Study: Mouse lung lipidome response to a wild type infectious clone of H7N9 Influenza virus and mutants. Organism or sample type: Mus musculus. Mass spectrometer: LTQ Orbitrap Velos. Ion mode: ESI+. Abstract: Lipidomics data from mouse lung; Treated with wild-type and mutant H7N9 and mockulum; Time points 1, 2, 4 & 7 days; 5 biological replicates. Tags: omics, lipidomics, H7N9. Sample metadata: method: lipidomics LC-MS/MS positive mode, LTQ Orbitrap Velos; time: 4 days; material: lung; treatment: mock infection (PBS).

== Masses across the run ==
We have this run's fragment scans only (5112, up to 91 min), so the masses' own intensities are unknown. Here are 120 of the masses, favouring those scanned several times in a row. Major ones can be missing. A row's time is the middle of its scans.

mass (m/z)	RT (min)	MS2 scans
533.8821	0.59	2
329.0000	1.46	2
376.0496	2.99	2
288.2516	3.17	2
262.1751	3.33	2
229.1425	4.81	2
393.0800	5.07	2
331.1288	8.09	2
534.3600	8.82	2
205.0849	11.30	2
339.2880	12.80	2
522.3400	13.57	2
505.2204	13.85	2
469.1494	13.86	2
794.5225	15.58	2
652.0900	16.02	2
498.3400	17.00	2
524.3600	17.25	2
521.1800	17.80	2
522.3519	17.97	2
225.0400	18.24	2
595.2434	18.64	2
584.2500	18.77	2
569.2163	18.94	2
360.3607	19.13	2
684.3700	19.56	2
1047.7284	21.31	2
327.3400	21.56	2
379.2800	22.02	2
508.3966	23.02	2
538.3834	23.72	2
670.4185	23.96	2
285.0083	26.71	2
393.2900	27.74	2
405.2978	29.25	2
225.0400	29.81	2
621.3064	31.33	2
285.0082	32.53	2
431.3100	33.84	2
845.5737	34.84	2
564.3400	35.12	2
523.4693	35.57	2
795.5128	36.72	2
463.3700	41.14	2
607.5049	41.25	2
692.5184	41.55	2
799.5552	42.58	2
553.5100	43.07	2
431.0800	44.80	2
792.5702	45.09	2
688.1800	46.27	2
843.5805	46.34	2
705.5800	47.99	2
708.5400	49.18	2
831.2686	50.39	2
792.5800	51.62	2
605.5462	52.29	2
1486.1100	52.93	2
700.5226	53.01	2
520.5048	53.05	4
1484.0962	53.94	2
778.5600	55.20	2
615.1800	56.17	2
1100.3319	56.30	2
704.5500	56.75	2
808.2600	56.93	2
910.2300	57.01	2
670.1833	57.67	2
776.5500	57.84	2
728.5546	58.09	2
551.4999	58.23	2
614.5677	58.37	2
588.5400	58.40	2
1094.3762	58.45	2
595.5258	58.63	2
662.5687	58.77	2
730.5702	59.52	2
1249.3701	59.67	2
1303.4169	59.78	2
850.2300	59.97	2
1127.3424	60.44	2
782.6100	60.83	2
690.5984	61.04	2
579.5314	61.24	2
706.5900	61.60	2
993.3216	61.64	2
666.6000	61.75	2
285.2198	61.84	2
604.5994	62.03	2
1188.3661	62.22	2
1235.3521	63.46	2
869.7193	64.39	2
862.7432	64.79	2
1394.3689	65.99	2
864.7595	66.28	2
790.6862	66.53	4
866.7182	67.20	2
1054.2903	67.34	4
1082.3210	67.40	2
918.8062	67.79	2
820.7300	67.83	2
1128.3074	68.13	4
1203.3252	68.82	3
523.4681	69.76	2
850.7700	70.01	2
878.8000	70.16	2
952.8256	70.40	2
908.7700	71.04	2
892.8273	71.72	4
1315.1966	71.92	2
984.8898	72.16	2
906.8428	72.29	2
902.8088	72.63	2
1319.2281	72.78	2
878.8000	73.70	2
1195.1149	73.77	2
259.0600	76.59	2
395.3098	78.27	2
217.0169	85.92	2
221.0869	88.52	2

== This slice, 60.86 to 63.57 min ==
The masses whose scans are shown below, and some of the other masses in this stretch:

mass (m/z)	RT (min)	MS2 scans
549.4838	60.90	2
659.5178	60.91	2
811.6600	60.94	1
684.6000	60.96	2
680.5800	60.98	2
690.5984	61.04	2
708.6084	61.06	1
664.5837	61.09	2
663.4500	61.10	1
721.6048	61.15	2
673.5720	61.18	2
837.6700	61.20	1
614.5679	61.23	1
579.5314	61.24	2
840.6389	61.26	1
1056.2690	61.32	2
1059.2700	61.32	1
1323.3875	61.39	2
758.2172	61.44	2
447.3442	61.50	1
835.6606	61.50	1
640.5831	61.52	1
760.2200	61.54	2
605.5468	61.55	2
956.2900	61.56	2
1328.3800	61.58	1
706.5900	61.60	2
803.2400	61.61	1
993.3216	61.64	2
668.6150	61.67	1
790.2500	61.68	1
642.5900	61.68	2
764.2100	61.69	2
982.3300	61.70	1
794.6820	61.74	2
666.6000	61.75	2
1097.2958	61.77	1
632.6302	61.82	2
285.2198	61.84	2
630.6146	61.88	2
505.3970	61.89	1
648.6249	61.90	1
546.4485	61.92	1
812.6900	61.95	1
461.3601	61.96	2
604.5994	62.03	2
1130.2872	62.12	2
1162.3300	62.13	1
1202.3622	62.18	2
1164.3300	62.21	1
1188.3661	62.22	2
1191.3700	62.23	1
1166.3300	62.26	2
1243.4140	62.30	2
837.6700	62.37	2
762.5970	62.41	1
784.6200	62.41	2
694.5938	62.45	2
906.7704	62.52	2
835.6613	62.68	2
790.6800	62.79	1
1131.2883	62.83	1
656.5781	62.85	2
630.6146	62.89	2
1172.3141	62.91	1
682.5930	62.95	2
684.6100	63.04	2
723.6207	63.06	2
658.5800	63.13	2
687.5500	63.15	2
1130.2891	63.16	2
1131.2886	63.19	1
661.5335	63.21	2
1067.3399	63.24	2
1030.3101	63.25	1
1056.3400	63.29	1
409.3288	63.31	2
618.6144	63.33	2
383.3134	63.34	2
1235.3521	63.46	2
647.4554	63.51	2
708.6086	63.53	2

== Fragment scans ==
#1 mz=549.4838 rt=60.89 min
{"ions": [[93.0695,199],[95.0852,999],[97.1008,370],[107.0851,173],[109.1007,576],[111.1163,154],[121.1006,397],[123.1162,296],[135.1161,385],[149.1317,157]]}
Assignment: Composition C35H65O4+; not identified further. Estimated probability 0.99. Class: Glycerolipids.
Peaks: 93.0695 C7H9+ | 95.0852 C7H11+ | 97.1008 C7H13+ | 107.0851 C8H11+ | 109.1007 C8H13+ | 111.1163 C8H15+ | 121.1006 C9H13+ | 123.1162 C9H15+ | 135.1161 C10H15+ | 149.1317 C11H17+

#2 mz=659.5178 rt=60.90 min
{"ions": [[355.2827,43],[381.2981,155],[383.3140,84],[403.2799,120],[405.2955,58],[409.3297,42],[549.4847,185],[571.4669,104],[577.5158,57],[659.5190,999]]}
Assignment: Likely formula C39H72O6 ([M+Na]+, ion C39H72NaO6+). Estimated probability 0.99. Class: Glycerolipids.
Peaks: 355.2827 C21H39O4+ | 381.2981 C23H41O4+ | 383.3140 C23H43O4+ | 403.2799 C23H40NaO4+ | 405.2955 C23H42NaO4+ | 409.3297 C25H45O4+ | 659.5190 C39H72NaO6+ (precursor)

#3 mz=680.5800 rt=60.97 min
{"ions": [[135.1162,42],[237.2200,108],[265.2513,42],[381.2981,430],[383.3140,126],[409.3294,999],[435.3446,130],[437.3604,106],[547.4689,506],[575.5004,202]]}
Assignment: Level 3: TG 38:2 | C41H74O6 | [M+NH4]+. Only the total of carbons and double bonds is known.
Peaks: 135.1162 C10H15+ | 237.2200 C16H29O+ | 265.2513 C18H33O+ | 381.2981 C23H41O4+ | 383.3140 C23H43O4+ | 409.3294 C25H45O4+ | 435.3446 C27H47O4+ | 437.3604 C27H49O4+ | 547.4689 C35H63O4+ | 575.5004 C37H67O4+

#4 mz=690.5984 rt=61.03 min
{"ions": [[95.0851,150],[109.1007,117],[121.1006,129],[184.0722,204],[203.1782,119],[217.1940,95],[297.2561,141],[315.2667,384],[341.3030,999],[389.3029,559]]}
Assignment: diacylglycerol; DG 18:0_22:4; C43H76O5; [M+NH4]+.
Peaks: 95.0851 C7H11+ | 109.1007 C8H13+ | 121.1006 C9H13+ | 203.1782 C15H23+ | 217.1940 C16H25+ | 297.2561 C22H33+ | 315.2667 C22H35O+ | 341.3030 C21H41O3+ | 389.3029 C25H41O3+

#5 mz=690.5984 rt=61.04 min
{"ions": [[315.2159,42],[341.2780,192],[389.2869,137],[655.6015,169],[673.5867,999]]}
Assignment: Ion formula probably C43H80NO5+. Much of the strong signal is not assigned to this ion.

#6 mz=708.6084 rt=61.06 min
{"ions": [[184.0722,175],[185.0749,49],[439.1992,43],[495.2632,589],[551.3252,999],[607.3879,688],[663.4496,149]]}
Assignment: Ion formula probably C43H82NO6+. The call may need more than this one scan. Much of the strong signal is not assigned to this ion.

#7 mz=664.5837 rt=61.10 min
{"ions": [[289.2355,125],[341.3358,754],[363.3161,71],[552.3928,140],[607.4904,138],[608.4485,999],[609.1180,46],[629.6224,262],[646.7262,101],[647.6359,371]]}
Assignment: Ion formula probably C41H78NO5+. A better scan would help confirm this. Much of the strong signal is not assigned to this ion.

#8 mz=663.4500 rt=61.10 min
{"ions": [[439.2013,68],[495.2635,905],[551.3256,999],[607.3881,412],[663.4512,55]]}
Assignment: Likely Tris(2,4-di-tert-butylphenyl)phosphate, CC(C)(C)c1ccc(OP(=O)(Oc2ccc(C(C)(C)C)cc2C(C)(C)C)Oc2ccc(C(C)(C)C)cc2C(C)(C)C)c(C(C)(C)C)c1 (C42H63O4P, [M+H]+). Estimated probability 0.80. Class: Organic phosphoric acids and derivatives.
Peaks: 439.2013 C26H32O4P+ | 495.2635 C30H40O4P+ | 551.3256 C34H48O4P+ | 607.3881 C38H56O4P+ (C4H8 lost) | 663.4512 C42H64O4P+ (precursor)
Structure candidates for C42H63O4P [M+H]+, most likely first: Tris(2,4-di-tert-butylphenyl)phosphate, CC(C)(C)c1ccc(OP(=O)(Oc2ccc(C(C)(C)C)cc2C(C)(C)C)Oc2ccc(C(C)(C)C)cc2C(C)(C)C)c(C(C)(C)C)c1 (80%) | tris(3,5-ditert-butylphenyl) phosphate, CC(C)(C)c1cc(OP(=O)(Oc2cc(C(C)(C)C)cc(C(C)(C)C)c2)Oc2cc(C(C)(C)C)cc(C(C)(C)C)c2)cc(C(C)(C)C)c1 (4%) | other (16%)

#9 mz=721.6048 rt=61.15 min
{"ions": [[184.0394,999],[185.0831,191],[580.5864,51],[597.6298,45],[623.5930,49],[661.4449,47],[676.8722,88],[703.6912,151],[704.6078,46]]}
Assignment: Ion formula probably C43H81N2O6+. Another ion of the same compound would help confirm this. Estimated probability 0.73.
Peaks: 184.0394 C11H6NO2+ | 185.0831 C12H11NO+• | 623.5930 C40H79O4+ (C3H2N2O2 lost)

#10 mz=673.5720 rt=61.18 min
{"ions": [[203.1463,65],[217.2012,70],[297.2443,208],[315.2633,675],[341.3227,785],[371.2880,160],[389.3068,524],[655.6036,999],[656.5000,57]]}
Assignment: Ion formula probably C43H77O5+. Much of the strong signal is not assigned to this ion.

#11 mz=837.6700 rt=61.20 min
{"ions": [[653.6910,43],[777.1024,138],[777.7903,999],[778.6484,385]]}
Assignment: Ion formula probably C47H93N2NaO6P+. The selected precursor is its M+2 isotope peak.

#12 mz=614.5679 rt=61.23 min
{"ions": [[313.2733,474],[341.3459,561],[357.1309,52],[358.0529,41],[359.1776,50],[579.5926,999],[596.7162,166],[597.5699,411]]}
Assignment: Ion formula probably C37H76NO5+.

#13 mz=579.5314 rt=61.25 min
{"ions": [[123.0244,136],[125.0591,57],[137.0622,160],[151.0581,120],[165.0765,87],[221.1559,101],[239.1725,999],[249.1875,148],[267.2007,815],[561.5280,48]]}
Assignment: Composition C37H71O4+; not identified further. A better scan would help confirm this.

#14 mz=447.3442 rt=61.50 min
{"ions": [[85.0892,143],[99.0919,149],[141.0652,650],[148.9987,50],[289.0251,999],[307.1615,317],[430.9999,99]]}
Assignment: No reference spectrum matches. Formula: undetermined. Small ions: 141.0652 C6H9N2O2+, 99.0919 C5H11N2+.

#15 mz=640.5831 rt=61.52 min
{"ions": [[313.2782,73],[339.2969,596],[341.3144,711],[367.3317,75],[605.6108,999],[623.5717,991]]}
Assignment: Composition C39H78NO5+; not identified further. Much of the strong signal is not assigned to this ion.

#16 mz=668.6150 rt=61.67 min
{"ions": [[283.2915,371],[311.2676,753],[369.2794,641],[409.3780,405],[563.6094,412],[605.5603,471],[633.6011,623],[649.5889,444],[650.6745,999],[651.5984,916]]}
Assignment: Ion formula probably C41H82NO5+.

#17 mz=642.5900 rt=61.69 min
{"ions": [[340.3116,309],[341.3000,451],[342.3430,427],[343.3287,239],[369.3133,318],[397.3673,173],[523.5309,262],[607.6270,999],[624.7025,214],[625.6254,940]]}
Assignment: Ion formula probably C39H78NO5+. The selected precursor is its M+2 isotope peak.

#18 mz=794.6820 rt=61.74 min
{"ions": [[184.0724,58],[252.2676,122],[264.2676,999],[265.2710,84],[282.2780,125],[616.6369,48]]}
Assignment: Likely formula C48H93NO8 ([M+H-H2O]+, ion C48H92NO7+). Estimated probability 0.99.
Peaks: 252.2676 C17H34N+ | 264.2676 C18H34N+ | 282.2780 C18H36NO+ | 616.6369 C42H82NO+

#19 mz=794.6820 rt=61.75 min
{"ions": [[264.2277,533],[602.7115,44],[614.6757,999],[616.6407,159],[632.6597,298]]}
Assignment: Composition C48H92NO7+; not identified further. A better scan would help confirm this.

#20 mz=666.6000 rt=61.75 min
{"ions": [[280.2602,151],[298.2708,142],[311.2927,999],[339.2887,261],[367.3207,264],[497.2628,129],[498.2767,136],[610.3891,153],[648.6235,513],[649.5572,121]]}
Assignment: Composition C41H80NO5+; not identified further. Estimated probability 0.99.
Peaks: 311.2927 C20H39O2+ | 339.2887 C21H39O3+ | 367.3207 C23H43O3+

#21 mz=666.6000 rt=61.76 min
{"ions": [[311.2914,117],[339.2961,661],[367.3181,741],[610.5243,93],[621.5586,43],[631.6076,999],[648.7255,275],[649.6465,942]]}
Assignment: Composition C41H80NO5+; not identified further. A better scan would help confirm this. Much of the strong signal is not assigned to this ion.

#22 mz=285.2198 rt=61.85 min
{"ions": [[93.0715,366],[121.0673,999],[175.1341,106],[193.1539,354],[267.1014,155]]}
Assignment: Ion formula probably C20H29O+. Much of the strong signal is not assigned to this ion.

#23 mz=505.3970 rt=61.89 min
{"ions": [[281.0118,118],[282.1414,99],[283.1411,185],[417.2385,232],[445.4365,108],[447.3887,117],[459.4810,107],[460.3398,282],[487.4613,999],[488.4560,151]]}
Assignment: Ion formula probably C30H53N2O4+. A better scan would help confirm this. Much of the strong signal is not assigned to this ion.

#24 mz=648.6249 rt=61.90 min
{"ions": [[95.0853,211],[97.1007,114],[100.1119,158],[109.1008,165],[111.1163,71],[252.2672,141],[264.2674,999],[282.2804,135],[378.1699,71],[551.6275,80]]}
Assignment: Likely the lipid Cer 42:2;O2 (C42H81NO3, [M+H]+). Estimated probability 0.80.
Peaks: 95.0853 C7H11+ | 97.1007 C7H13+ | 100.1119 C6H14N+ | 109.1008 C8H13+ | 111.1163 C8H15+ | 252.2672 C17H34N+ | 264.2674 C18H34N+

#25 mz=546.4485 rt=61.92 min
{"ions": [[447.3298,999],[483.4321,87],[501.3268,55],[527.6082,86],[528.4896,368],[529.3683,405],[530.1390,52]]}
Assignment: Composition C34H60NO4+; not identified further. A better scan would help confirm this.

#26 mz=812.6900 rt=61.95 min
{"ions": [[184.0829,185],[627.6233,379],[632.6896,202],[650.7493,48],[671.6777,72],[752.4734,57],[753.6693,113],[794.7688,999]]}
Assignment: Ion formula probably C48H94NO8+. A better scan would help confirm this. Much of the strong signal is not assigned to this ion.

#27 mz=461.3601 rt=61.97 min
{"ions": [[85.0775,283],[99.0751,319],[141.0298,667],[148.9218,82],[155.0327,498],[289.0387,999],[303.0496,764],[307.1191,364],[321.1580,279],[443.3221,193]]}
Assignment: Composition C29H49O4+; not identified further. A better scan would help confirm this. Much of the strong signal is not assigned to this ion.

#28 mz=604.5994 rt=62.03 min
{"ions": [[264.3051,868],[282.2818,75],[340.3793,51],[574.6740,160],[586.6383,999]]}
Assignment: Composition C40H78NO2+; not identified further. A better scan would help confirm this. Much of the strong signal is not assigned to this ion.

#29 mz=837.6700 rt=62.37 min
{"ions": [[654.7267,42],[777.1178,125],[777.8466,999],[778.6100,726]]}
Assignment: Ion formula probably C47H93N2NaO6P+. The selected precursor is its M+2 isotope peak.

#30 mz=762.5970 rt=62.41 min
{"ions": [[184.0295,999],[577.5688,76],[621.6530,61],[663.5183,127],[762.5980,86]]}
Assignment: Likely the lipid PC 34:0 (C42H84NO8P, [M+H]+). Estimated probability 0.72.

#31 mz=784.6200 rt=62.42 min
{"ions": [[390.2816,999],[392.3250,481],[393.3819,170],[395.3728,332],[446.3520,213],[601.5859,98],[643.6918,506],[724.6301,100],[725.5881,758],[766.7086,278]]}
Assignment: Composition C45H87NO7P+; not identified further. A better scan would help confirm this.

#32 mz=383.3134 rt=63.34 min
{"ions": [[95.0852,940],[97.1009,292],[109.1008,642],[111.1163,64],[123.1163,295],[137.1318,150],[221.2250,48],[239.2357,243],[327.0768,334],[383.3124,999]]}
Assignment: Ion formula probably C23H43O4+.
Peaks: 95.0852 C7H11+ | 97.1009 C7H13+ | 109.1008 C8H13+ | 111.1163 C8H15+ | 123.1163 C9H15+ | 137.1318 C10H17+ | 221.2250 C16H29+ | 239.2357 C16H31O+ | 383.3124 C23H43O4+ (precursor)

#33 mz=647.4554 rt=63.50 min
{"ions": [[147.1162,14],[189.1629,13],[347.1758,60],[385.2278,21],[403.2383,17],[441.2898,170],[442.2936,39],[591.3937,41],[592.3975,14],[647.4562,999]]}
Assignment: Tentatively Irgafos 168, CC(C)(C)c1ccc(OP(Oc2ccc(C(C)(C)C)cc2C(C)(C)C)Oc2ccc(C(C)(C)C)cc2C(C)(C)C)c(C(C)(C)C)c1 or a related isomer (C42H63O3P, [M+H]+). Estimated probability 0.50.
Peaks: 147.1162 C11H15+ | 189.1629 C14H21+ | 347.1758 C20H28O3P+ | 403.2383 C24H36O3P+ | 591.3937 C38H56O3P+ (C4H8 lost) | 647.4562 C42H64O3P+ (precursor)
Structure candidates for C42H63O3P [M+H]+, most likely first: Irgafos 168, CC(C)(C)c1ccc(OP(Oc2ccc(C(C)(C)C)cc2C(C)(C)C)Oc2ccc(C(C)(C)C)cc2C(C)(C)C)c(C(C)(C)C)c1 (38%) | tris(3,5-ditert-butylphenyl) phosphite, CC(C)(C)c1cc(OP(Oc2cc(C(C)(C)C)cc(C(C)(C)C)c2)Oc2cc(C(C)(C)C)cc(C(C)(C)C)c2)cc(C(C)(C)C)c1 (3%) | other (59%)

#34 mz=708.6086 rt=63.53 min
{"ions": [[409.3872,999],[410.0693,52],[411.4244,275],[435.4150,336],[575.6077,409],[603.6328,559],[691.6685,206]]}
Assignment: Composition C43H82NO6+; not identified further. A better scan would help confirm this.

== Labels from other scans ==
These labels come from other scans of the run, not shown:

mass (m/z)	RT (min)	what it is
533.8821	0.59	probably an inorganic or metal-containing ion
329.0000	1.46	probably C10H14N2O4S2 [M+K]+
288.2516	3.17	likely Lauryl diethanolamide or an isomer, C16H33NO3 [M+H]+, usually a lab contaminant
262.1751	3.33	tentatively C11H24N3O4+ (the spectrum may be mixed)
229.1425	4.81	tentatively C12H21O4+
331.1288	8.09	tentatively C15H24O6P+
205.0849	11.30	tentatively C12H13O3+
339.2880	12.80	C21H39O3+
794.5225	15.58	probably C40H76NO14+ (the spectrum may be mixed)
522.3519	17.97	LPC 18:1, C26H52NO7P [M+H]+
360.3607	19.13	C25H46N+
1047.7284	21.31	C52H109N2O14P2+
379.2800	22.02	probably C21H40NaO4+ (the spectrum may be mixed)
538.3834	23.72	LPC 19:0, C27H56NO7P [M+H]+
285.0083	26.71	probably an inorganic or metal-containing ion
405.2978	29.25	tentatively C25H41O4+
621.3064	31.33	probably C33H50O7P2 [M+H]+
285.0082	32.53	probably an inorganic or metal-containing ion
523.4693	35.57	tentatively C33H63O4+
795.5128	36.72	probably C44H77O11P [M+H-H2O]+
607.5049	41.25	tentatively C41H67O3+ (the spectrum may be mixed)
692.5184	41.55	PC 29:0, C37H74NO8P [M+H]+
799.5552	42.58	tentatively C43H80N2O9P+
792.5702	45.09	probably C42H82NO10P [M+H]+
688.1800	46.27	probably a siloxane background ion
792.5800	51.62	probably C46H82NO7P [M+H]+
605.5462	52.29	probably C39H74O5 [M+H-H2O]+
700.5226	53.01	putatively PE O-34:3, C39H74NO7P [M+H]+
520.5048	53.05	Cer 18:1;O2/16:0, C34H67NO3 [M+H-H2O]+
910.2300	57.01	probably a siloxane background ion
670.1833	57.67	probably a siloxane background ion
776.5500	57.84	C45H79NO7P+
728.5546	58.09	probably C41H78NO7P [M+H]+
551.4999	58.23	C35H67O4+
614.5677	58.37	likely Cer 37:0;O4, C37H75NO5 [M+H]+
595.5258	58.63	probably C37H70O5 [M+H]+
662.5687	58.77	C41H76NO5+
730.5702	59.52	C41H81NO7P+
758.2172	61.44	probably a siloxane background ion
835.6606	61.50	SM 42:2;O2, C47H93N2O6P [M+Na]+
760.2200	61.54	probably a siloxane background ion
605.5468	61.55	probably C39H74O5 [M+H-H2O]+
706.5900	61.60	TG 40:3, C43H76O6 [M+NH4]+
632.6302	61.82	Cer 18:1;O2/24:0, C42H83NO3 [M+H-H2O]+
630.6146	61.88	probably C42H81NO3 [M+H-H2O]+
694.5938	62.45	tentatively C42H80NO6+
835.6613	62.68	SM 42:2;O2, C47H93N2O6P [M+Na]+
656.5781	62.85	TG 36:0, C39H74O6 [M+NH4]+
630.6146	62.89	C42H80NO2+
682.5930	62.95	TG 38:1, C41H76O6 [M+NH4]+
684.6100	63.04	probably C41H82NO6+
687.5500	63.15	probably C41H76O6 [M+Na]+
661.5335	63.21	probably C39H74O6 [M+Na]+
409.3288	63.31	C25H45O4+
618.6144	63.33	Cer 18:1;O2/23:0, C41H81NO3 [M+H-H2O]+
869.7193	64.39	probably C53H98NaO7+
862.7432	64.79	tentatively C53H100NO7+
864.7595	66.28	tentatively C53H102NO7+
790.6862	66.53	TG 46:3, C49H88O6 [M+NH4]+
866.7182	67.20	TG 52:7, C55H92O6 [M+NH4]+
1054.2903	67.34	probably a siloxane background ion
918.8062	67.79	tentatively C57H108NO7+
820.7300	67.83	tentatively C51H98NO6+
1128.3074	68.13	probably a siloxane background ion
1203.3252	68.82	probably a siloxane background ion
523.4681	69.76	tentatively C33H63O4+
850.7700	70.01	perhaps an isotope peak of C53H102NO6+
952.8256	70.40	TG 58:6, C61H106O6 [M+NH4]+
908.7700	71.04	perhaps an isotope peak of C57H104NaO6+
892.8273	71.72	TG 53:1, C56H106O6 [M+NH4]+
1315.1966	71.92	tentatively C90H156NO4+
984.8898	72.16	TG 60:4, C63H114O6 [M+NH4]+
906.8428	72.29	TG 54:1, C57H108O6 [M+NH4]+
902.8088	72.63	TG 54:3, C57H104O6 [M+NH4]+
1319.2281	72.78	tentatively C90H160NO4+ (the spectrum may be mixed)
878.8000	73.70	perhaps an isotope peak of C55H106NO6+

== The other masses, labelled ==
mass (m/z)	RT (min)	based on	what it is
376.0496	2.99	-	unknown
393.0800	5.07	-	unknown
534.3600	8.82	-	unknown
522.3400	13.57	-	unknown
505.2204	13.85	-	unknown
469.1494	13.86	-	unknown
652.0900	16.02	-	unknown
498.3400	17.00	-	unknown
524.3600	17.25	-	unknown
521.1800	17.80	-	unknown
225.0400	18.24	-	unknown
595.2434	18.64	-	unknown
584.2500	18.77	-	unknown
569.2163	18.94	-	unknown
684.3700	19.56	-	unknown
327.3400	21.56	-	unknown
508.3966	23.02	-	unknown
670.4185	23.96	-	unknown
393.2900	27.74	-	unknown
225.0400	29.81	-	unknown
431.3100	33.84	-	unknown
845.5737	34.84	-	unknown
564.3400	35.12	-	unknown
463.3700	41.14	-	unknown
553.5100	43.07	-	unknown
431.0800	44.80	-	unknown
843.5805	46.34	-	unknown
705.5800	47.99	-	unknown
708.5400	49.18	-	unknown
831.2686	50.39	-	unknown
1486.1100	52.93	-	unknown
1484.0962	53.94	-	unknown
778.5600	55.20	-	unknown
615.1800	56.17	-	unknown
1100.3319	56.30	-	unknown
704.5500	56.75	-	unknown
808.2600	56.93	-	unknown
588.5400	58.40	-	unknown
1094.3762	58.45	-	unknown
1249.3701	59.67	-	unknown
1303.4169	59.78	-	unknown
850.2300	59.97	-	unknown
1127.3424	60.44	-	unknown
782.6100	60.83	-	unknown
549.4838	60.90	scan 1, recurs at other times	C35H65O4+ (perhaps background, or a peak's tail)
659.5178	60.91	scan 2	probably C39H72O6 [M+Na]+
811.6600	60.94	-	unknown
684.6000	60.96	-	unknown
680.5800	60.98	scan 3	TG 38:2, C41H74O6 [M+NH4]+
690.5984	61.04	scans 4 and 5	DG 18:0_22:4, C43H76O5 [M+NH4]+
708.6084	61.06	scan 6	tentatively C43H82NO6+ (the spectrum may be mixed)
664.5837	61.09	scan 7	tentatively C41H78NO5+ (the spectrum may be mixed)
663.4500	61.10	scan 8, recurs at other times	likely Tris(2,4-di-tert-butylphenyl)phosphate, C42H63O4P [M+H]+, usually a lab contaminant (perhaps background, or a peak's tail)
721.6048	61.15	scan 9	tentatively C43H81N2O6+
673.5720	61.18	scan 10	tentatively C43H77O5+ (the spectrum may be mixed)
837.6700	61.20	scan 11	perhaps an isotope peak of C47H93N2NaO6P+
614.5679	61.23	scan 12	tentatively C37H76NO5+
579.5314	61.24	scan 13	probably C37H71O4+
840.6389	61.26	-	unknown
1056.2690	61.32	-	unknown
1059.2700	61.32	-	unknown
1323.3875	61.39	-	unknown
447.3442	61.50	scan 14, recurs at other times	unknown (perhaps background, or a peak's tail)
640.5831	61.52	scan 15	probably C39H78NO5+ (the spectrum may be mixed)
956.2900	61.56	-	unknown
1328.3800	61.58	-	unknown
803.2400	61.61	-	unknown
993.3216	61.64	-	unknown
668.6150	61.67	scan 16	tentatively C41H82NO5+
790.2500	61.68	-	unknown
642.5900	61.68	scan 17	perhaps an isotope peak of C39H78NO5+
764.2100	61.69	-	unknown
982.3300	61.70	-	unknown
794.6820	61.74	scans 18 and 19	probably C48H93NO8 [M+H-H2O]+
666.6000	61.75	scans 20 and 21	C41H80NO5+
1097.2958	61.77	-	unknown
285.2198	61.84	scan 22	tentatively C20H29O+ (the spectrum may be mixed)
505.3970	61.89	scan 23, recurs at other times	tentatively C30H53N2O4+ (the spectrum may be mixed) (perhaps background, or a peak's tail)
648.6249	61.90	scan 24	likely Cer 42:2;O2, C42H81NO3 [M+H]+
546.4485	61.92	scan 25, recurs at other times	probably C34H60NO4+ (perhaps background, or a peak's tail)
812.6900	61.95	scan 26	tentatively C48H94NO8+ (the spectrum may be mixed)
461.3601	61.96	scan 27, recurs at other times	probably C29H49O4+ (the spectrum may be mixed) (perhaps background, or a peak's tail)
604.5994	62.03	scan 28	probably C40H78NO2+ (the spectrum may be mixed)
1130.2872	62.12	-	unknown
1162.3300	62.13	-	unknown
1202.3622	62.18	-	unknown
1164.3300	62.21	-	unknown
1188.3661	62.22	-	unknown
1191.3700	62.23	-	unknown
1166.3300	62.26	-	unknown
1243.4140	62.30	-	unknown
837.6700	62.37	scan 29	perhaps an isotope peak of C47H93N2NaO6P+
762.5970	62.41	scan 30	likely PC 34:0, C42H84NO8P [M+H]+
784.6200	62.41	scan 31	probably C45H87NO7P+
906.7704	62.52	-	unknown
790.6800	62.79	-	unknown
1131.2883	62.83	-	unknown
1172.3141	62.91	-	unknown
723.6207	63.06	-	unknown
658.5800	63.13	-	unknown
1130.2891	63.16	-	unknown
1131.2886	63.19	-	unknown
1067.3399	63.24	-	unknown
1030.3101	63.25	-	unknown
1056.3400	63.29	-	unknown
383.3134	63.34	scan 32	tentatively C23H43O4+
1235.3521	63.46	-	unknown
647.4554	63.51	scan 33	tentatively Irgafos 168 or an isomer, C42H63O3P [M+H]+, usually a lab contaminant
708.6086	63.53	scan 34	probably C43H82NO6+
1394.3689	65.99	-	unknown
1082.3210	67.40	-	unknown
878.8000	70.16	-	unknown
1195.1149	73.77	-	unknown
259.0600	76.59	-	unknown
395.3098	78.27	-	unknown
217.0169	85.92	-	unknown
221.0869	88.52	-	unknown